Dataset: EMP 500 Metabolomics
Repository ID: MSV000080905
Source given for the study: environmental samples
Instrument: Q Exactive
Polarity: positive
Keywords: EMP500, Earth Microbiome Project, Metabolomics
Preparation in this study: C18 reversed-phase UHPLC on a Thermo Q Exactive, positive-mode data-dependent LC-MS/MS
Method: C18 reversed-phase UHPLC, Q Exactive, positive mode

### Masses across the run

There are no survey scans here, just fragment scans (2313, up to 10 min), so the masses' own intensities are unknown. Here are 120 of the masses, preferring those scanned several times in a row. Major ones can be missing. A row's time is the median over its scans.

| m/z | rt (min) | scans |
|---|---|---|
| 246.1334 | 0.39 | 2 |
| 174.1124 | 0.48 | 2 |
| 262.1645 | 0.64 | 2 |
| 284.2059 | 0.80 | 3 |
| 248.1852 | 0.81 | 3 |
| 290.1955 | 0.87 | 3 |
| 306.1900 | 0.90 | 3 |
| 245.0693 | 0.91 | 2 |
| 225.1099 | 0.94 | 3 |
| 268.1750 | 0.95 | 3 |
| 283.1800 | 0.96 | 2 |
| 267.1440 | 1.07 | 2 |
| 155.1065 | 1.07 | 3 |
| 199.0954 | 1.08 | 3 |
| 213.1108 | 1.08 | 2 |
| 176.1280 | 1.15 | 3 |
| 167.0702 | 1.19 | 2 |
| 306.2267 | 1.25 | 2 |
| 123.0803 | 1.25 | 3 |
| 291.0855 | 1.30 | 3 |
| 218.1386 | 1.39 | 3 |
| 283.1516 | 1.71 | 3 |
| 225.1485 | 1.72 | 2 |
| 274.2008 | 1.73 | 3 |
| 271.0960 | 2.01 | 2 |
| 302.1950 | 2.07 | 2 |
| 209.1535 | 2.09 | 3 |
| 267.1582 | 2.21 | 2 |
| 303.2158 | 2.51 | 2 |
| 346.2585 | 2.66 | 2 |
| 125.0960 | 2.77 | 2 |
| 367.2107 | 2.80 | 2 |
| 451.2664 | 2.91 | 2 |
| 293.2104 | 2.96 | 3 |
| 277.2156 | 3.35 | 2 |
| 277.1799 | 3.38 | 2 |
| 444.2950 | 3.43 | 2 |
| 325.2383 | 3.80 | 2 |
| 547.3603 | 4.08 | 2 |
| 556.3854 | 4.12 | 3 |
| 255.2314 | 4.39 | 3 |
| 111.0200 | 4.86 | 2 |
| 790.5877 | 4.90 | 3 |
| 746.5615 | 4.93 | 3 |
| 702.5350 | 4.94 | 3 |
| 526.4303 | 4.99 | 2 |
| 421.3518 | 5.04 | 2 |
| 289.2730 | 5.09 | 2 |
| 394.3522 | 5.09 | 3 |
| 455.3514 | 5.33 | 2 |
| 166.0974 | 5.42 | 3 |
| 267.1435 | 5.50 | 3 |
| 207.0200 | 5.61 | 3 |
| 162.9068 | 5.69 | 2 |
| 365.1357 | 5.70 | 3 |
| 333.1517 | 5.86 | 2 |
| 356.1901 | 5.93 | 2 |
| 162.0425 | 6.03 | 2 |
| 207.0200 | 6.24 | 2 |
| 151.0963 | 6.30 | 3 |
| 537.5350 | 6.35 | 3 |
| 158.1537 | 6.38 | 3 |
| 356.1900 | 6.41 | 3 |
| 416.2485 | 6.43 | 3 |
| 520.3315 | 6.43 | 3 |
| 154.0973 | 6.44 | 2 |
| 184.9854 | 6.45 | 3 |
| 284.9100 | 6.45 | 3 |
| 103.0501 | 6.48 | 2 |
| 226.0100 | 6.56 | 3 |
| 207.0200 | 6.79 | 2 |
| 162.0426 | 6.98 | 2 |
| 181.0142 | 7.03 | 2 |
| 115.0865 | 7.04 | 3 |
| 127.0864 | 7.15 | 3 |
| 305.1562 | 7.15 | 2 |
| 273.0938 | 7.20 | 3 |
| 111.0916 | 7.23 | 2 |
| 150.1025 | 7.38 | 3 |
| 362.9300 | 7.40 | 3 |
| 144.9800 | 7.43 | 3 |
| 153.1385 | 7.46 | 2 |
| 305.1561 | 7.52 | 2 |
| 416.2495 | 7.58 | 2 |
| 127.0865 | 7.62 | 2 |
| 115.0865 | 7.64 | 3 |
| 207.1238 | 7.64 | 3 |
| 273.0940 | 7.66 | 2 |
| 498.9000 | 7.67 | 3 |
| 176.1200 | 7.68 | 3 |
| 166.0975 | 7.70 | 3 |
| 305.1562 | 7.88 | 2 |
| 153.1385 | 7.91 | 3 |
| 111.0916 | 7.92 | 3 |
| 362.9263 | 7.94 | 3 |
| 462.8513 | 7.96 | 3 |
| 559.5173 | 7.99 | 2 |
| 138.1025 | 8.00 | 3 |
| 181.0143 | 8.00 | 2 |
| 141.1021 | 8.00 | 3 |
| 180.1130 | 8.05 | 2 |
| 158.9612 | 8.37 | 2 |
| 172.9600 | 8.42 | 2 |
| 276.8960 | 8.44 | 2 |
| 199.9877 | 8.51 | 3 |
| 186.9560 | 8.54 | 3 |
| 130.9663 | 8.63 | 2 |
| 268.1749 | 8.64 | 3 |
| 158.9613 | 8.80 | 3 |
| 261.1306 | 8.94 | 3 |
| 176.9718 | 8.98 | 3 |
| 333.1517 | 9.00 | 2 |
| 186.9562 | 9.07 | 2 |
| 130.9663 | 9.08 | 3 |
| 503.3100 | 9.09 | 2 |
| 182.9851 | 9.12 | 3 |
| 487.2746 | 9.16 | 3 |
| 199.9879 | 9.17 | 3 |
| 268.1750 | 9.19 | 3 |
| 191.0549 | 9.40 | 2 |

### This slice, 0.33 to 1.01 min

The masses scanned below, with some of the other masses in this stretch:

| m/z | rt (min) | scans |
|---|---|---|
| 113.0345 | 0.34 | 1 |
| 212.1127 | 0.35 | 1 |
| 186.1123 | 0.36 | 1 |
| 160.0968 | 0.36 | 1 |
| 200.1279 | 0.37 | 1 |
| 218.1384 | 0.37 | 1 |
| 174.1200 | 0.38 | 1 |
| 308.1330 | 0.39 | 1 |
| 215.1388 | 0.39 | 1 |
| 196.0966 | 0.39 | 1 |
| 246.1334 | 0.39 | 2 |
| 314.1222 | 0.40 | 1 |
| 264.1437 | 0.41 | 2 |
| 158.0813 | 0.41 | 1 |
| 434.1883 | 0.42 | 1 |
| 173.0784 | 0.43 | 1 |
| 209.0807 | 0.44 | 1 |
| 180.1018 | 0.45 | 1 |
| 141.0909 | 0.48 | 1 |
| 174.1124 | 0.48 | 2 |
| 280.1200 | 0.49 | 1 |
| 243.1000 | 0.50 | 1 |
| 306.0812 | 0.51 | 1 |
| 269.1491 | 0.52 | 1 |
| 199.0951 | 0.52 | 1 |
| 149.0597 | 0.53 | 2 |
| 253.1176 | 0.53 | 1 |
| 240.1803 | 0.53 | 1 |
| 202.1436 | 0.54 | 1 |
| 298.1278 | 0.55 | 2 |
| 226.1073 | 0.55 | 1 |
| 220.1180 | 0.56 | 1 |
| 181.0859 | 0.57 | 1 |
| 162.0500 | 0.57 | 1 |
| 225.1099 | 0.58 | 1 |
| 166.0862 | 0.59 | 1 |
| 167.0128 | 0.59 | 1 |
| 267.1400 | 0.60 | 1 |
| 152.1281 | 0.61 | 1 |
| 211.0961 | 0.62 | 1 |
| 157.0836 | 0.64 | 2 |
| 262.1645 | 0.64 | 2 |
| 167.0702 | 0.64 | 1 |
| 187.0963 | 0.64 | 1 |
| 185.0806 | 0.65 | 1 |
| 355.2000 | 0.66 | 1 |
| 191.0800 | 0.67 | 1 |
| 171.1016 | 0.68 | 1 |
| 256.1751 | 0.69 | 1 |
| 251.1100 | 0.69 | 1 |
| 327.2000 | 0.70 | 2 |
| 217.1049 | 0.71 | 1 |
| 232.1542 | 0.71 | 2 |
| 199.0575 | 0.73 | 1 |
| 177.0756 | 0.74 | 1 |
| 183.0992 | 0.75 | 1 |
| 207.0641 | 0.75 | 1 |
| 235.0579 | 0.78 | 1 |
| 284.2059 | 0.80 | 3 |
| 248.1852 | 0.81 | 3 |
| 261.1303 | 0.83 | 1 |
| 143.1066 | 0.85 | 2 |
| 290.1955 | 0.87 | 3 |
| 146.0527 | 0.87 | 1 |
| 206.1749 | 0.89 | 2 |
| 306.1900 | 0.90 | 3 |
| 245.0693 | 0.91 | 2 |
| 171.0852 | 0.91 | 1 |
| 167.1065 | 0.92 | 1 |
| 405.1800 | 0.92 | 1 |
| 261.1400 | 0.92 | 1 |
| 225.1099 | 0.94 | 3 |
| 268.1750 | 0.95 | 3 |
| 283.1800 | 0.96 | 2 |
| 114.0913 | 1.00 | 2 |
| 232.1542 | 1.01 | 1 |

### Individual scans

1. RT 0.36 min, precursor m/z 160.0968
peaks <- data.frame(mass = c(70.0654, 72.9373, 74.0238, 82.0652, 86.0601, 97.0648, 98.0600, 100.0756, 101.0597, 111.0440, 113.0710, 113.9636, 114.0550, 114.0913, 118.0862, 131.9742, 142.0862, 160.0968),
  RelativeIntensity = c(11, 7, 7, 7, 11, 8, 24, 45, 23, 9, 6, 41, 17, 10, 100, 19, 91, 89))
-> C7H14NO3+; most likely C7H13NO3 as [M+H]+. No structure assigned. Confidence 0.74.
Peaks: m/z 160.0968 precursor; m/z 142.0862 C7H12NO2+ (loss of H2O); m/z 118.0862 C5H12NO2+ (loss of C2H2O); m/z 114.0913 C6H12NO+ (loss of CH2O2); m/z 114.0550 C5H8NO2+ (loss of C2H6O); m/z 111.0440 C6H7O2+; m/z 101.0597 C5H9O2+ (loss of C2H5NO); m/z 100.0756 C5H10NO+ (loss of C2H4O2); m/z 98.0600 C5H8NO+ (loss of C2H6O2); m/z 97.0648 C6H9O+ (loss of CH5NO2); m/z 86.0601 C4H8NO+ (loss of C3H6O2); m/z 82.0652 C5H8N+ (loss of C2H6O3); m/z 74.0238 C2H4NO2+ (loss of C5H10O); m/z 70.0654 C4H8N+ (loss of C3H6O3)

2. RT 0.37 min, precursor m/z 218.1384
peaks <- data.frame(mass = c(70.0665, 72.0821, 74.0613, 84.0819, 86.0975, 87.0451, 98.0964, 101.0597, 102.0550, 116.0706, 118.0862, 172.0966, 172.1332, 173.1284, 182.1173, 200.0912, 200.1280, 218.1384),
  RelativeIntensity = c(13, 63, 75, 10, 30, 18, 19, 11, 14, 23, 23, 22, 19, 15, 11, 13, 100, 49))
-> Ion formula C10H20NO4+; adduct and structure open. Confidence 0.98. Class: Carboxylic acids and derivatives. This scan alone may not settle the call.
Peaks: m/z 218.1384 precursor; m/z 200.1280 C10H18NO3+ (loss of H2O); m/z 182.1173 C10H16NO2+ (loss of 2 H2O); m/z 172.1332 C9H18NO2+ (loss of CH2O2); m/z 172.0966 C8H14NO3+ (loss of C2H6O); m/z 118.0862 C5H12NO2+; m/z 116.0706 C5H10NO2+; m/z 102.0550 C4H8NO2+; m/z 101.0597 C5H9O2+; m/z 98.0964 C6H12N+

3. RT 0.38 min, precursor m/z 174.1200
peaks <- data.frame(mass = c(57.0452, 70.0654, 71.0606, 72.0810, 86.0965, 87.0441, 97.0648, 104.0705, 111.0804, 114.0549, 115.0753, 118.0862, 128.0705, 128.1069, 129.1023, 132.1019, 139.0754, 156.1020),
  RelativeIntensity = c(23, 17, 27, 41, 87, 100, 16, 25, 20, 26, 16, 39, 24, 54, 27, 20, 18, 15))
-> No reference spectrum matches. No formula scored well.

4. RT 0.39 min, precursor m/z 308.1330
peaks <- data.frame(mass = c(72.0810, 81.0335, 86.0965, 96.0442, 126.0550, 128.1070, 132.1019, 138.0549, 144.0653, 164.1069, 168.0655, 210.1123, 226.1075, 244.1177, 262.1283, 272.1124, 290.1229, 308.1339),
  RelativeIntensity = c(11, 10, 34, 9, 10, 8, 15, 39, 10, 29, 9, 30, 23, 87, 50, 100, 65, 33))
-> C12H22NO8+; most likely C12H21NO8 as [M+H]+. No structure assigned. Confidence 0.94. Class: Carboxylic acids and derivatives.
Peaks: m/z 308.1339 precursor; m/z 290.1229 C12H20NO7+ (loss of H2O); m/z 272.1124 C12H18NO6+ (loss of 2 H2O); m/z 262.1283 C11H20NO6+ (loss of CH2O2); m/z 244.1177 C11H18NO5+ (loss of CH2O2 + H2O); m/z 226.1075 C11H16NO4+; m/z 210.1123 C11H16NO3+; m/z 168.0655 C8H10NO3+; m/z 164.1069 C10H14NO+; m/z 144.0653 C6H10NO3+; m/z 138.0549 C7H8NO2+; m/z 132.1019 C6H14NO2+; m/z 128.1070 C7H14NO+; m/z 126.0550 C6H8NO2+; m/z 96.0442 C5H6NO+; m/z 86.0965 C5H12N+; m/z 81.0335 C5H5O+; m/z 72.0810 C4H10N+
Chance of each structure for C12H21NO8 [M+H]+: 0.10 CC(C)CC(NC(=O)C1OC(O)C(O)C(O)C1O)C(=O)O (in silico); 0.90 something else

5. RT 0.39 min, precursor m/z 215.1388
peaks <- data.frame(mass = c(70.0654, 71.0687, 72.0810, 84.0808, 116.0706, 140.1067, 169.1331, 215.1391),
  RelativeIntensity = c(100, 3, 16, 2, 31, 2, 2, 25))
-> C10H19N2O3+; most likely C10H18N2O3 as [M+H]+. No structure assigned. Confidence 0.98.
Peaks: m/z 215.1391 precursor; m/z 116.0706 C5H10NO2+ (loss of C5H9NO); m/z 72.0810 C4H10N+; m/z 70.0654 C4H8N+
Chance of each structure for C10H18N2O3 [M+H]+: 0.11 H-Pro-Val-OH, CC(C)C(NC(=O)C1CCCN1)C(=O)O; 0.89 something else

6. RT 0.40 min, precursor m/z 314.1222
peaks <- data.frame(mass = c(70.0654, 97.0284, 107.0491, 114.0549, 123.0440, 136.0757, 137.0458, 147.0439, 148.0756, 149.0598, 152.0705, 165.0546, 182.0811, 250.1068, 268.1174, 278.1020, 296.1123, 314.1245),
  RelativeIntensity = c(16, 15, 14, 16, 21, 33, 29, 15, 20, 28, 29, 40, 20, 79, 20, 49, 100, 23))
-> C14H20NO7+; most likely C14H19NO7 as [M+H]+. No structure assigned. Confidence 0.96.
Peaks: m/z 314.1245 precursor; m/z 296.1123 C14H18NO6+ (loss of H2O); m/z 278.1020 C14H16NO5+ (loss of 2 H2O); m/z 268.1174 C13H18NO5+ (loss of CH2O2); m/z 250.1068 C13H16NO4+ (loss of CH2O2 + H2O); m/z 182.0811 C9H12NO3+; m/z 165.0546 C9H9O3+; m/z 152.0705 C8H10NO2+; m/z 149.0598 C9H9O2+; m/z 148.0756 C9H10NO+; m/z 147.0439 C9H7O2+; m/z 136.0757 C8H10NO+; m/z 123.0440 C7H7O2+; m/z 114.0549 C5H8NO2+; m/z 107.0491 C7H7O+; m/z 97.0284 C5H5O2+; m/z 70.0654 C4H8N+
Chance of each structure for C14H19NO7 [M+H]+: 0.13 O=C(O)C(Cc1ccc(O)cc1)NCC1(O)OCC(O)C1O (in silico); 0.06 O=C(O)C(Cc1ccc(O)cc1)NCC(=O)C(O)C(O)CO (in silico); 0.81 something else

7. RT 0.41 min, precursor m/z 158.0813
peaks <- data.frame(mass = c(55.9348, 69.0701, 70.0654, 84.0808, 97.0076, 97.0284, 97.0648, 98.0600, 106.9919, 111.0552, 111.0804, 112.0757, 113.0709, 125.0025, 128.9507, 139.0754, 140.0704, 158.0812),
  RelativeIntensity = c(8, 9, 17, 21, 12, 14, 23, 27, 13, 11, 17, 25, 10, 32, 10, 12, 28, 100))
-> Ion formula C7H12NO3+; adduct and structure open. Confidence 0.99.
Peaks: m/z 158.0812 precursor; m/z 140.0704 C7H10NO2+ (loss of H2O); m/z 112.0757 C6H10NO+ (loss of CH2O2); m/z 98.0600 C5H8NO+ (loss of C2H4O2); m/z 97.0648 C6H9O+ (loss of CH3NO2); m/z 97.0284 C5H5O2+ (loss of C2H7NO); m/z 84.0808 C5H10N+ (loss of C2H2O3); m/z 70.0654 C4H8N+ (loss of C3H4O3); m/z 69.0701 C5H9+ (loss of C2H3NO3)
Chance of each structure: 0.33 Paramethadione, CCC1(C)OC(=O)N(C)C1=O as [M+H]+; 0.05 2-aminoheptanedioic acid, NC(CCCCC(=O)O)C(=O)O as [M+H-H2O]+; 0.03 O=C1CCC2COC(O)CN12 as [M+H]+; 0.59 something else

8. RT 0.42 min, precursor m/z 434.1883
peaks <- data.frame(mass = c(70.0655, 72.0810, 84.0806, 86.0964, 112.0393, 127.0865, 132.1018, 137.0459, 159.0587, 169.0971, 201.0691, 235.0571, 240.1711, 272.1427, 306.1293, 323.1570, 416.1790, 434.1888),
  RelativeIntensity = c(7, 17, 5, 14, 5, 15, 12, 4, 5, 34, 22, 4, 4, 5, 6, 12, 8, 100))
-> C17H32N5O4S2+; most likely C17H31N5O4S2 as [M+H]+. No structure assigned. Confidence 0.86. Class: Carboxylic acids and derivatives.
Peaks: m/z 434.1888 precursor; m/z 416.1790 C17H30N5O3S2+ (loss of H2O); m/z 323.1570 C12H27N4O2S2+; m/z 306.1293 C12H24N3O2S2+; m/z 272.1427 C12H22N3O2S+; m/z 240.1711 C12H22N3O2+; m/z 169.0971 C8H13N2O2+; m/z 159.0587 C6H11N2OS+; m/z 132.1018 C6H14NO2+; m/z 127.0865 C6H11N2O+; m/z 112.0393 C5H6NO2+; m/z 86.0964 C5H12N+; m/z 84.0806 C5H10N+; m/z 72.0810 C4H10N+; m/z 70.0655 C4H8N+

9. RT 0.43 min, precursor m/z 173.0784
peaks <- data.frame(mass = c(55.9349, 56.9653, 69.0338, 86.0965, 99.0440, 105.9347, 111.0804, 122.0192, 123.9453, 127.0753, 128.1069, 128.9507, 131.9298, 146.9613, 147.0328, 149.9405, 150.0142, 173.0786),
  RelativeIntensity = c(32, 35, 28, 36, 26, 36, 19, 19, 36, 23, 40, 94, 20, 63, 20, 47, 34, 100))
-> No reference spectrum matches. No formula scored well. Fragments with one fitting formula: 99.0440 C5H7O2+.

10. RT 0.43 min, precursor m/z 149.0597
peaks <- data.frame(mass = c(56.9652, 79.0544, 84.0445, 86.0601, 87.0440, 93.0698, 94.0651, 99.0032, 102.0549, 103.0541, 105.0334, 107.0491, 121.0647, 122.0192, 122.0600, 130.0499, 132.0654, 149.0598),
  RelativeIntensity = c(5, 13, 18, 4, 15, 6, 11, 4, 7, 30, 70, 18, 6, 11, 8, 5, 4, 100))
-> C9H9O2+; most likely C9H8O2 as [M+H]+. No structure assigned. Confidence 0.90.
Peaks: m/z 149.0598 precursor; m/z 121.0647 C8H9O+ (loss of CO); m/z 107.0491 C7H7O+ (loss of C2H2O); m/z 105.0334 C7H5O+ (loss of C2H4O); m/z 103.0541 C8H7+ (loss of CH2O2); m/z 93.0698 C7H9+ (loss of C2O2); m/z 79.0544 C6H7+ (loss of C3H2O2)
Chance of each structure for C9H8O2 [M+H]+: 0.13 3-Isochromanone, O=C1Cc2ccccc2CO1; 0.87 something else

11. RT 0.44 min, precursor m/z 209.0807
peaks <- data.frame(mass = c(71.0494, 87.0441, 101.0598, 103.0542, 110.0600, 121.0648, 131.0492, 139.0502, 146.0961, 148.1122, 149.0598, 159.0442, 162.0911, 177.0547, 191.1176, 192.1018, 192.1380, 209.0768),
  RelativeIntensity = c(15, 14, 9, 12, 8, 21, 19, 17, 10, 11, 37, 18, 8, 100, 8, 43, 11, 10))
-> C11H13O4+; most likely C11H12O4 as [M+H]+. No structure assigned. Confidence 0.84.
Peaks: m/z 177.0547 C10H9O3+ (loss of CH4O); m/z 159.0442 C10H7O2+; m/z 149.0598 C9H9O2+ (loss of C2H4O2); m/z 131.0492 C9H7O+ (loss of C2H6O3); m/z 121.0648 C8H9O+ (loss of C3H4O3); m/z 103.0542 C8H7+; m/z 101.0598 C5H9O2+; m/z 87.0441 C4H7O2+; m/z 71.0494 C4H7O+

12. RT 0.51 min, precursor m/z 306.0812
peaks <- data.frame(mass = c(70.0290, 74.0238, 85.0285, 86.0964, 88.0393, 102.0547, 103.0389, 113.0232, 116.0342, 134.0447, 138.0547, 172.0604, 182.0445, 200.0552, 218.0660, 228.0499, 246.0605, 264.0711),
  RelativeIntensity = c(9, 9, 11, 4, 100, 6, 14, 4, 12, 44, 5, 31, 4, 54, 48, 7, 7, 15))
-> Ion formula C11H16NO9+; adduct and structure open. Confidence 0.98.
Peaks: m/z 264.0711 C9H14NO8+ (loss of C2H2O); m/z 246.0605 C9H12NO7+ (loss of C2H4O2); m/z 228.0499 C9H10NO6+ (loss of C2H6O3); m/z 218.0660 C8H12NO6+ (loss of C3H4O3); m/z 200.0552 C8H10NO5+; m/z 182.0445 C8H8NO4+; m/z 172.0604 C7H10NO4+; m/z 138.0547 C7H8NO2+; m/z 134.0447 C4H8NO4+; m/z 116.0342 C4H6NO3+; m/z 113.0232 C5H5O3+; m/z 103.0389 C4H7O3+; m/z 102.0547 C4H8NO2+; m/z 88.0393 C3H6NO2+; m/z 85.0285 C4H5O2+; m/z 74.0238 C2H4NO2+; m/z 70.0290 C3H4NO+

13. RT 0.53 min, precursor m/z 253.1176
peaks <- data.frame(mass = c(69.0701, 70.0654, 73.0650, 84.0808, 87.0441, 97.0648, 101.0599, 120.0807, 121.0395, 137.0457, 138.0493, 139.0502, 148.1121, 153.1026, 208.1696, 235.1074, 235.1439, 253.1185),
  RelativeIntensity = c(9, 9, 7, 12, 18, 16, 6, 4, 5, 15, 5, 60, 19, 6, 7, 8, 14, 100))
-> C12H17N2O4+; most likely C12H16N2O4 as [M+H]+. No structure assigned. Confidence 0.94.
Peaks: m/z 253.1185 precursor; m/z 235.1074 C12H15N2O3+ (loss of H2O); m/z 153.1026 C8H13N2O+; m/z 148.1121 C10H14N+; m/z 139.0502 C6H7N2O2+; m/z 121.0395 C6H5N2O+; m/z 120.0807 C8H10N+; m/z 101.0599 C5H9O2+; m/z 97.0648 C6H9O+; m/z 87.0441 C4H7O2+; m/z 84.0808 C5H10N+; m/z 73.0650 C4H9O+; m/z 70.0654 C4H8N+; m/z 69.0701 C5H9+

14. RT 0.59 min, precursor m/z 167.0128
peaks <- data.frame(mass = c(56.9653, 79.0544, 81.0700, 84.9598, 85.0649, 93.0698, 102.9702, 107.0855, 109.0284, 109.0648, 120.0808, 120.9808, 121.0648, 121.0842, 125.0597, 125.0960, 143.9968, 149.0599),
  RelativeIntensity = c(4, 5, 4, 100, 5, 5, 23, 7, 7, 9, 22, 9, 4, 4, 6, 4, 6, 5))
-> Reads as calcium adduct ion (CaC5H7N2O2+). Confidence 0.86.

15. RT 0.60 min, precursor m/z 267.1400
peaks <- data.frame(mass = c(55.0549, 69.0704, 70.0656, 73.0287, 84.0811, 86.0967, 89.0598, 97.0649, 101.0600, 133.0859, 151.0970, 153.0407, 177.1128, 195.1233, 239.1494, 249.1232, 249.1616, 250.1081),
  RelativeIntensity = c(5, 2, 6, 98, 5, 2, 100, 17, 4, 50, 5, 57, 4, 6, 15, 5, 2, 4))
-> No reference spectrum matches. No formula scored well. Fragments with one fitting formula: 97.0649 C6H9O+, 89.0598 C4H9O2+, 73.0287 C3H5O2+, 55.0549 C4H7+.

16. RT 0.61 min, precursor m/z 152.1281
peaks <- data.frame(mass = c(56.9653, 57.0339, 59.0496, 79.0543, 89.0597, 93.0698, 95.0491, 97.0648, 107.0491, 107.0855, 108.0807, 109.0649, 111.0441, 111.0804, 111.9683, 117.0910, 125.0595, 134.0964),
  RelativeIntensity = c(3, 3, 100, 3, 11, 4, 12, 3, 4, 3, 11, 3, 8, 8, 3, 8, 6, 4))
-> C6H18NO3+; most likely C6H14O3 as [M+NH4]+. No structure assigned. Confidence 0.92. Class: Organooxygen compounds. This scan alone may not settle the call.
Peaks: m/z 117.0910 C6H13O2+ (loss of H2O + NH3); m/z 89.0597 C4H9O2+; m/z 59.0496 C3H7O+

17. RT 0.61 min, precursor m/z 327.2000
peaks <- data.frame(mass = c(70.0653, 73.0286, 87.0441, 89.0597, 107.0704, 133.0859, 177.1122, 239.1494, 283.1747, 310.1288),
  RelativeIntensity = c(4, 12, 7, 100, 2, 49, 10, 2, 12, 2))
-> Likely heptaethylene glycol, OCCOCCOCCOCCOCCOCCOCCO (C14H30O8, [M+H]+). Confidence 0.74. Class: Organooxygen compounds.
Peaks: m/z 283.1747 C12H27O7+ (loss of C2H4O); m/z 177.1122 C8H17O4+ (*CCOCCOCCOCCO); m/z 133.0859 C6H13O3+ (*CCOCCOCCO); m/z 89.0597 C4H9O2+ (*CCOCCO); m/z 87.0441 C4H7O2+; m/z 73.0286 C3H5O2+
Chance of each structure for C14H30O8 [M+H]+: 0.74 heptaethylene glycol, OCCOCCOCCOCCOCCOCCOCCO; 0.26 something else

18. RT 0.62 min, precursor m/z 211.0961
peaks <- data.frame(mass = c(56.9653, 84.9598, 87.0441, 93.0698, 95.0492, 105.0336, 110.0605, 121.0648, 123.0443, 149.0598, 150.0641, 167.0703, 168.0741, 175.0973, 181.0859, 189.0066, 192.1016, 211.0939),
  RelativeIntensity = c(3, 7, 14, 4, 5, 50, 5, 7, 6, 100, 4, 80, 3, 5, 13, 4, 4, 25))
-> Ion formula probably C11H15O4+. This scan alone may not settle the call. Confidence 0.89.
Peaks: m/z 211.0939 precursor; m/z 181.0859 C10H13O3+ (loss of CH2O); m/z 167.0703 C9H11O3+ (loss of C2H4O); m/z 149.0598 C9H9O2+ (loss of C2H6O2); m/z 123.0443 C7H7O2+ (loss of C4H8O2); m/z 121.0648 C8H9O+ (loss of C3H6O3); m/z 105.0336 C7H5O+; m/z 95.0492 C6H7O+; m/z 93.0698 C7H9+; m/z 87.0441 C4H7O2+

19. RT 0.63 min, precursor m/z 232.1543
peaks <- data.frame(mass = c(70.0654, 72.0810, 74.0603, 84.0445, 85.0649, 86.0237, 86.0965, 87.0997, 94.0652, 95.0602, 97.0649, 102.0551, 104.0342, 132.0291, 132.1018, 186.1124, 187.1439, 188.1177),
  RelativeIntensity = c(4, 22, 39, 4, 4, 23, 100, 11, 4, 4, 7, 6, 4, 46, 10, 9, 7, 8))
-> Ion formula C11H22NO4+; adduct and structure open. Confidence 0.98. Class: Carboxylic acids and derivatives. This scan alone may not settle the call.
Peaks: m/z 186.1124 C9H16NO3+ (loss of C2H6O); m/z 132.1018 C6H14NO2+; m/z 132.0291 C4H6NO4+; m/z 104.0342 C3H6NO3+; m/z 102.0551 C4H8NO2+; m/z 97.0649 C6H9O+; m/z 86.0965 C5H12N+; m/z 86.0237 C3H4NO2+; m/z 85.0649 C5H9O+; m/z 84.0445 C4H6NO+; m/z 74.0603 C3H8NO+; m/z 72.0810 C4H10N+; m/z 70.0654 C4H8N+

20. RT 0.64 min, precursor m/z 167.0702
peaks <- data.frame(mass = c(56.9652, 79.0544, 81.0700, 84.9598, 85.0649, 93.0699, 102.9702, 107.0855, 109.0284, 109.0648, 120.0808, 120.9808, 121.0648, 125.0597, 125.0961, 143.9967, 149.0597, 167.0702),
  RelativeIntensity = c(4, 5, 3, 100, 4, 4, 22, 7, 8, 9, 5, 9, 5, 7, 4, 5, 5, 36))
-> C9H11O3+; most likely C9H10O3 as [M+H]+. No structure assigned. Much of the strong signal is not assigned to this ion.

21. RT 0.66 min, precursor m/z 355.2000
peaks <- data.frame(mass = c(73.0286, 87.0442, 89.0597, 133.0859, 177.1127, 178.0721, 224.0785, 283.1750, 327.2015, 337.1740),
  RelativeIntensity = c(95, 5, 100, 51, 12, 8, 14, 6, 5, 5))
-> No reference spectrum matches. No formula scored well. Fragments with one fitting formula: 133.0859 C6H13O3+, 89.0597 C4H9O2+, 73.0286 C3H5O2+.

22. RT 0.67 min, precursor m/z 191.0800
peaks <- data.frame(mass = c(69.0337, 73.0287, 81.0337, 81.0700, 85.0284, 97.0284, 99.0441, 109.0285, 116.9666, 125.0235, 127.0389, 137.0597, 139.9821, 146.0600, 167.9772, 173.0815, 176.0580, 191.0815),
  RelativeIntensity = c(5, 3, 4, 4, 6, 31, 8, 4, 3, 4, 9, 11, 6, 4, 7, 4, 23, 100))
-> C10H11N2O2+; most likely C10H10N2O2 as [M+H]+. No structure assigned. Confidence 0.82.
Peaks: m/z 191.0815 precursor; m/z 176.0580 C9H8N2O2+•; m/z 146.0600 C9H8NO+ (loss of CH3NO); m/z 137.0597 C8H9O2+ (loss of C2H2N2); m/z 109.0285 C6H5O2+ (loss of C4H6N2); m/z 99.0441 C5H7O2+ (loss of C5H4N2); m/z 97.0284 C5H5O2+ (loss of C5H6N2); m/z 85.0284 C4H5O2+; m/z 81.0700 C6H9+; m/z 81.0337 C5H5O+; m/z 73.0287 C3H5O2+; m/z 69.0337 C4H5O+

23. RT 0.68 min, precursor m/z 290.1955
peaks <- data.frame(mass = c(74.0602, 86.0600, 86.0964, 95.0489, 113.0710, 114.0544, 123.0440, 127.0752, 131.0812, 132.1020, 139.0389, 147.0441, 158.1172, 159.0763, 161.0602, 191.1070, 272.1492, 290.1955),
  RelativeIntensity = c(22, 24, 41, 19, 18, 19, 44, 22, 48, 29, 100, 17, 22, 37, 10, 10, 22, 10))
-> Ion formula probably C14H28NO5+. This ion alone may not settle the call. Confidence 0.67.
Peaks: m/z 290.1955 precursor; m/z 191.1070 C12H15O2+; m/z 158.1172 C8H16NO2+; m/z 147.0441 C9H7O2+; m/z 139.0389 C7H7O3+; m/z 132.1020 C6H14NO2+; m/z 127.0752 C7H11O2+; m/z 123.0440 C7H7O2+; m/z 114.0544 C5H8NO2+; m/z 95.0489 C6H7O+; m/z 86.0964 C5H12N+; m/z 86.0600 C4H8NO+; m/z 74.0602 C3H8NO+

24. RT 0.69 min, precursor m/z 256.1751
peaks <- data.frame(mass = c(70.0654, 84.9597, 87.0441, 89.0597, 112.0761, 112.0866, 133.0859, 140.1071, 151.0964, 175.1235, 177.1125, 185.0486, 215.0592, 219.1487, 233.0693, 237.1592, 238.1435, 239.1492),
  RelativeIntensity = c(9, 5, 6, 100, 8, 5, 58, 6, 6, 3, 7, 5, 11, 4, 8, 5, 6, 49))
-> Likely pentaethylene glycol, OCCOCCOCCOCCOCCO (C10H22O6, [M+NH4]+). Confidence 0.87. Class: Organooxygen compounds.
Peaks: m/z 239.1492 C10H23O6+ (loss of NH3); m/z 177.1125 C8H17O4+ (*CCOCCOCCOCCO); m/z 151.0964 C6H15O4+ (*OCCOCCOCCO); m/z 133.0859 C6H13O3+ (*CCOCCOCCO); m/z 89.0597 C4H9O2+ (*CCOCCO); m/z 87.0441 C4H7O2+
Chance of each structure for C10H22O6 [M+NH4]+: 0.87 pentaethylene glycol, OCCOCCOCCOCCOCCO; 0.13 something else

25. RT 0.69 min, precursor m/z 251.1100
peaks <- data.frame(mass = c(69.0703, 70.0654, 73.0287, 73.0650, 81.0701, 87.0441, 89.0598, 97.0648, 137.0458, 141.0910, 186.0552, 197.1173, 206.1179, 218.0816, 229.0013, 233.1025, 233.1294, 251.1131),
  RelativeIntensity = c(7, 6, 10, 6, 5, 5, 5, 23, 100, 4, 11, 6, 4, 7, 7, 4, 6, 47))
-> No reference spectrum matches. No formula scored well. Fragments with one fitting formula: 97.0648 C6H9O+, 73.0650 C4H9O+, 73.0287 C3H5O2+, 70.0654 C4H8N+, 69.0703 C5H9+.

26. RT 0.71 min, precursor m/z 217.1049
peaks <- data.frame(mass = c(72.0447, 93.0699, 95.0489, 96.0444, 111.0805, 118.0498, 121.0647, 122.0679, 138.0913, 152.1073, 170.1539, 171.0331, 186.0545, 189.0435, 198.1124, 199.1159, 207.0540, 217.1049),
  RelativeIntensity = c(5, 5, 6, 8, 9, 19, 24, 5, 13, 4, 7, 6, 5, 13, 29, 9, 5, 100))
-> Ion formula probably C13H14NO2+. The selected precursor is its M+1 isotope peak.

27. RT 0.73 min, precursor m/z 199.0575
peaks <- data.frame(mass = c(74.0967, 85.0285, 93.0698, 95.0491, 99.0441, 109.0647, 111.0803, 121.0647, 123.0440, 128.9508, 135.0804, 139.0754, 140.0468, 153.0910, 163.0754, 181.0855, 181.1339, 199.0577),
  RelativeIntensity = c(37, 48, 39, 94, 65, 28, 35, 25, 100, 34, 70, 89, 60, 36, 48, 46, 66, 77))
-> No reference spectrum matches. No formula scored well. Fragments with one fitting formula: 99.0441 C5H7O2+, 85.0285 C4H5O2+.

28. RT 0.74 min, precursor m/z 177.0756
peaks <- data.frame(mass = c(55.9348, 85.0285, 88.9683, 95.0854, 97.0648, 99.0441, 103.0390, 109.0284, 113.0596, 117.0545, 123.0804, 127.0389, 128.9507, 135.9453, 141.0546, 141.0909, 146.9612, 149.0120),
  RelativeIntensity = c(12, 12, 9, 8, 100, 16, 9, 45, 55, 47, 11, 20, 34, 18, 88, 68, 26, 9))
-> C7H13O5+; most likely C7H12O5 as [M+H]+. No structure assigned. Confidence 0.99.
Peaks: m/z 141.0546 C7H9O3+ (loss of 2 H2O); m/z 127.0389 C6H7O3+; m/z 117.0545 C5H9O3+ (loss of C2H4O2); m/z 113.0596 C6H9O2+ (loss of CH2O2 + H2O); m/z 109.0284 C6H5O2+; m/z 103.0390 C4H7O3+ (loss of C3H6O2); m/z 99.0441 C5H7O2+ (loss of C2H6O3); m/z 97.0648 C6H9O+ (loss of CH4O4); m/z 85.0285 C4H5O2+ (loss of C3H8O3)
Chance of each structure for C7H12O5 [M+H]+: 0.32 3-Hydroxy-5-methoxy-3-methyl-5-oxopentanoic acid, COC(=O)CC(C)(O)CC(=O)O; 0.68 something else

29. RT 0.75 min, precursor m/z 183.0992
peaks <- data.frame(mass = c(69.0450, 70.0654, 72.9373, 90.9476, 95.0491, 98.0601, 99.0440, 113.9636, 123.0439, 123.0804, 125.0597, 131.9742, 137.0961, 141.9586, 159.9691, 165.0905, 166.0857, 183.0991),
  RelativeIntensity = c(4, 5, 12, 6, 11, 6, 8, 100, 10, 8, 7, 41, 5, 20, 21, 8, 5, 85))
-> Reads as inorganic or metal-containing ion. This scan alone may not settle the call. Confidence 0.78.

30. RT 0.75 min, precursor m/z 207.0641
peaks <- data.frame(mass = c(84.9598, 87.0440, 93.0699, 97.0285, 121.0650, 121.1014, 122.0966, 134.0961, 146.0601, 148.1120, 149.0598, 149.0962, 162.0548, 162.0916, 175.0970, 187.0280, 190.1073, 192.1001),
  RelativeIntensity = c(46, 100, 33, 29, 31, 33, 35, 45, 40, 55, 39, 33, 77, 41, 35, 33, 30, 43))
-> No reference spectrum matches. No formula scored well. Precursor loses C3H2O3 to 121.0650. Fragments with one fitting formula: 121.0650 C8H9O+, 97.0285 C5H5O2+, 93.0699 C7H9+, 87.0440 C4H7O2+.

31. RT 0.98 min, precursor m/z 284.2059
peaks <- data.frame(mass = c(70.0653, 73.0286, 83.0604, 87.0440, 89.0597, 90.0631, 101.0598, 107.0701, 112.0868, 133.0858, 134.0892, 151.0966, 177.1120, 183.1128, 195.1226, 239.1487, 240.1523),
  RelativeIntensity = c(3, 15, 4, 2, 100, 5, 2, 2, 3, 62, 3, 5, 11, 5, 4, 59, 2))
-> C12H30NO6+; most likely C12H26O6 as [M+NH4]+. No structure assigned. Confidence 0.92.
Peaks: m/z 239.1487 C10H23O6+ (loss of C2H7N); m/z 151.0966 C6H15O4+; m/z 133.0858 C6H13O3+; m/z 89.0597 C4H9O2+; m/z 73.0286 C3H5O2+
Chance of each structure for C12H26O6 [M+NH4]+: 0.54 3,6,9,12,15-Pentaoxaheptadecan-1-ol, CCOCCOCCOCCOCCOCCO; 0.46 something else

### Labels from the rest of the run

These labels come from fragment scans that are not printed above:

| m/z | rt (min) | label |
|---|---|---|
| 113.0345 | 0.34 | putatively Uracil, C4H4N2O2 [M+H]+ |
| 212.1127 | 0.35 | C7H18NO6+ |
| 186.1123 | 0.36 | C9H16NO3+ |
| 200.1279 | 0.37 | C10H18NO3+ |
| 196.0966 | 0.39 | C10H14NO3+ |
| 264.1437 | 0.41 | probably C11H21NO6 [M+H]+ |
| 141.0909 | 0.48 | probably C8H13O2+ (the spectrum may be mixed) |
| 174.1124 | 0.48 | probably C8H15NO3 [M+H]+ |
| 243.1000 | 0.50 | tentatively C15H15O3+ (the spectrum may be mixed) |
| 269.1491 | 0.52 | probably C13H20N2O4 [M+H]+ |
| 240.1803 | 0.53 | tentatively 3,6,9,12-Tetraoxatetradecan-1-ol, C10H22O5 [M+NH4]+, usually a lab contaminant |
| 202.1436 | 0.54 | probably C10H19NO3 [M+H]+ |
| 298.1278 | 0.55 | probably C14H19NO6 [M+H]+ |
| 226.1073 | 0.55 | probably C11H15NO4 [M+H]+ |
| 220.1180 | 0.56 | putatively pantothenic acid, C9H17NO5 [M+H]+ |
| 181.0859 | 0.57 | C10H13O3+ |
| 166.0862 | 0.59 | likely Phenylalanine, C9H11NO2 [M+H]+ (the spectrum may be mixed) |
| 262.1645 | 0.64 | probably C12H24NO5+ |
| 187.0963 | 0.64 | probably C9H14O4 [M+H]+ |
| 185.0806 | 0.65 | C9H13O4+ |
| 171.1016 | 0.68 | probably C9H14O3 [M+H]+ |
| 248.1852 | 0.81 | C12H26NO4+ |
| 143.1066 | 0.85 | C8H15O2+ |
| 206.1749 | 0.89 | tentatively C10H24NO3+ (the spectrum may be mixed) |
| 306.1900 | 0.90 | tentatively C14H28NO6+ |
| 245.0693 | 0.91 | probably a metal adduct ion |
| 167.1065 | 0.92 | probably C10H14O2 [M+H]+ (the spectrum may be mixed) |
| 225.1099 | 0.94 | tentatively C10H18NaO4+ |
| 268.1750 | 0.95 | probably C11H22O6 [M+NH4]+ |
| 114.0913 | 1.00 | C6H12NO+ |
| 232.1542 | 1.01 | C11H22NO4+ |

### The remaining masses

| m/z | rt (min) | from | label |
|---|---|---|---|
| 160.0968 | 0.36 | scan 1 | probably C7H13NO3 [M+H]+ |
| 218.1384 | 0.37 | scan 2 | probably C10H20NO4+ |
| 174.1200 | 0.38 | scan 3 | unknown |
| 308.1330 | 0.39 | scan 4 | probably C12H21NO8 [M+H]+ |
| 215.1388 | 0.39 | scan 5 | probably C10H18N2O3 [M+H]+ |
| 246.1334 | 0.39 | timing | probably [M+H-H2O]+ of the molecule that gives 264.1437 (C11H21NO6) |
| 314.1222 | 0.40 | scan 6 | probably C14H19NO7 [M+H]+ |
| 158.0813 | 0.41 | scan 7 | C7H12NO3+ |
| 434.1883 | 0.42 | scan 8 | probably C17H31N5O4S2 [M+H]+ |
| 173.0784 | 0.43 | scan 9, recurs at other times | unknown (perhaps background, or a peak's tail) |
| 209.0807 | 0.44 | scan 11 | probably C11H12O4 [M+H]+ |
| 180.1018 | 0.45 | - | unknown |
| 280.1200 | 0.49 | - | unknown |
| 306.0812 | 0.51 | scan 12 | C11H16NO9+ |
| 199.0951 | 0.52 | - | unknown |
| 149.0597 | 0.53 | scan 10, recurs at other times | probably C9H8O2 [M+H]+ (perhaps background, or a peak's tail) |
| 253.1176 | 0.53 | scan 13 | probably C12H16N2O4 [M+H]+ |
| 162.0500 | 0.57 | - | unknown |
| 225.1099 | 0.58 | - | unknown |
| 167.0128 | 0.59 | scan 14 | probably a calcium adduct ion |
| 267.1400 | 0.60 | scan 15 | unknown |
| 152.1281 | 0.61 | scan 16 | probably C6H14O3 [M+NH4]+ |
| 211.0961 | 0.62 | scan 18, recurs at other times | tentatively C11H15O4+ (perhaps background, or a peak's tail) |
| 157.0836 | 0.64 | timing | probably [M+Na]+ of the molecule that gives 152.1281 (C6H14O3) |
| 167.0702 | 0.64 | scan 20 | probably C9H10O3 [M+H]+ (the spectrum may be mixed) |
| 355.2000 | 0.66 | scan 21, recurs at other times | unknown (perhaps background, or a peak's tail) |
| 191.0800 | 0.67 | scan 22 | probably C10H10N2O2 [M+H]+ |
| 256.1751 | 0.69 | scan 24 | likely pentaethylene glycol, C10H22O6 [M+NH4]+, usually a lab contaminant |
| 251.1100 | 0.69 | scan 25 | unknown |
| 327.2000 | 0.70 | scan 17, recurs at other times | likely heptaethylene glycol, C14H30O8 [M+H]+, usually a lab contaminant (perhaps background, or a peak's tail) |
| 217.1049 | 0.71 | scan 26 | perhaps an isotope peak of C13H14NO2+ |
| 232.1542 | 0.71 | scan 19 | probably C11H22NO4+ |
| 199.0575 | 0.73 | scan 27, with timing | probably [M+Na]+ of the molecule that gives 177.0756 (C7H12O5) |
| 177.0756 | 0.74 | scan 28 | probably C7H12O5 [M+H]+ |
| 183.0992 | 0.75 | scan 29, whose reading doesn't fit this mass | unknown |
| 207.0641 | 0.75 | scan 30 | unknown |
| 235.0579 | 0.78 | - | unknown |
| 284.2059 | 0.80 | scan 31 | probably C12H26O6 [M+NH4]+ |
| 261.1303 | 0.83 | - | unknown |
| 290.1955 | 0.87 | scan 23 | tentatively C14H28NO5+ |
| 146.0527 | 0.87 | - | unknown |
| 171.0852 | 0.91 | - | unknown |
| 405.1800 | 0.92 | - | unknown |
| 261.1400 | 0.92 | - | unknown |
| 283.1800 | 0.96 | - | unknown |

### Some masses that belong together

- At 0.41 min, 2 masses probably come from one molecule, C11H21NO6: 264.1437 [M+H]+ and 246.1334 [M+H-H2O]+.
- At 0.61 min, 2 masses probably come from one molecule, C6H14O3: 152.1281 [M+NH4]+ and 157.0836 [M+Na]+.
- At 0.74 min, 2 masses probably come from one molecule, C7H12O5: 177.0756 [M+H]+ and 199.0575 [M+Na]+.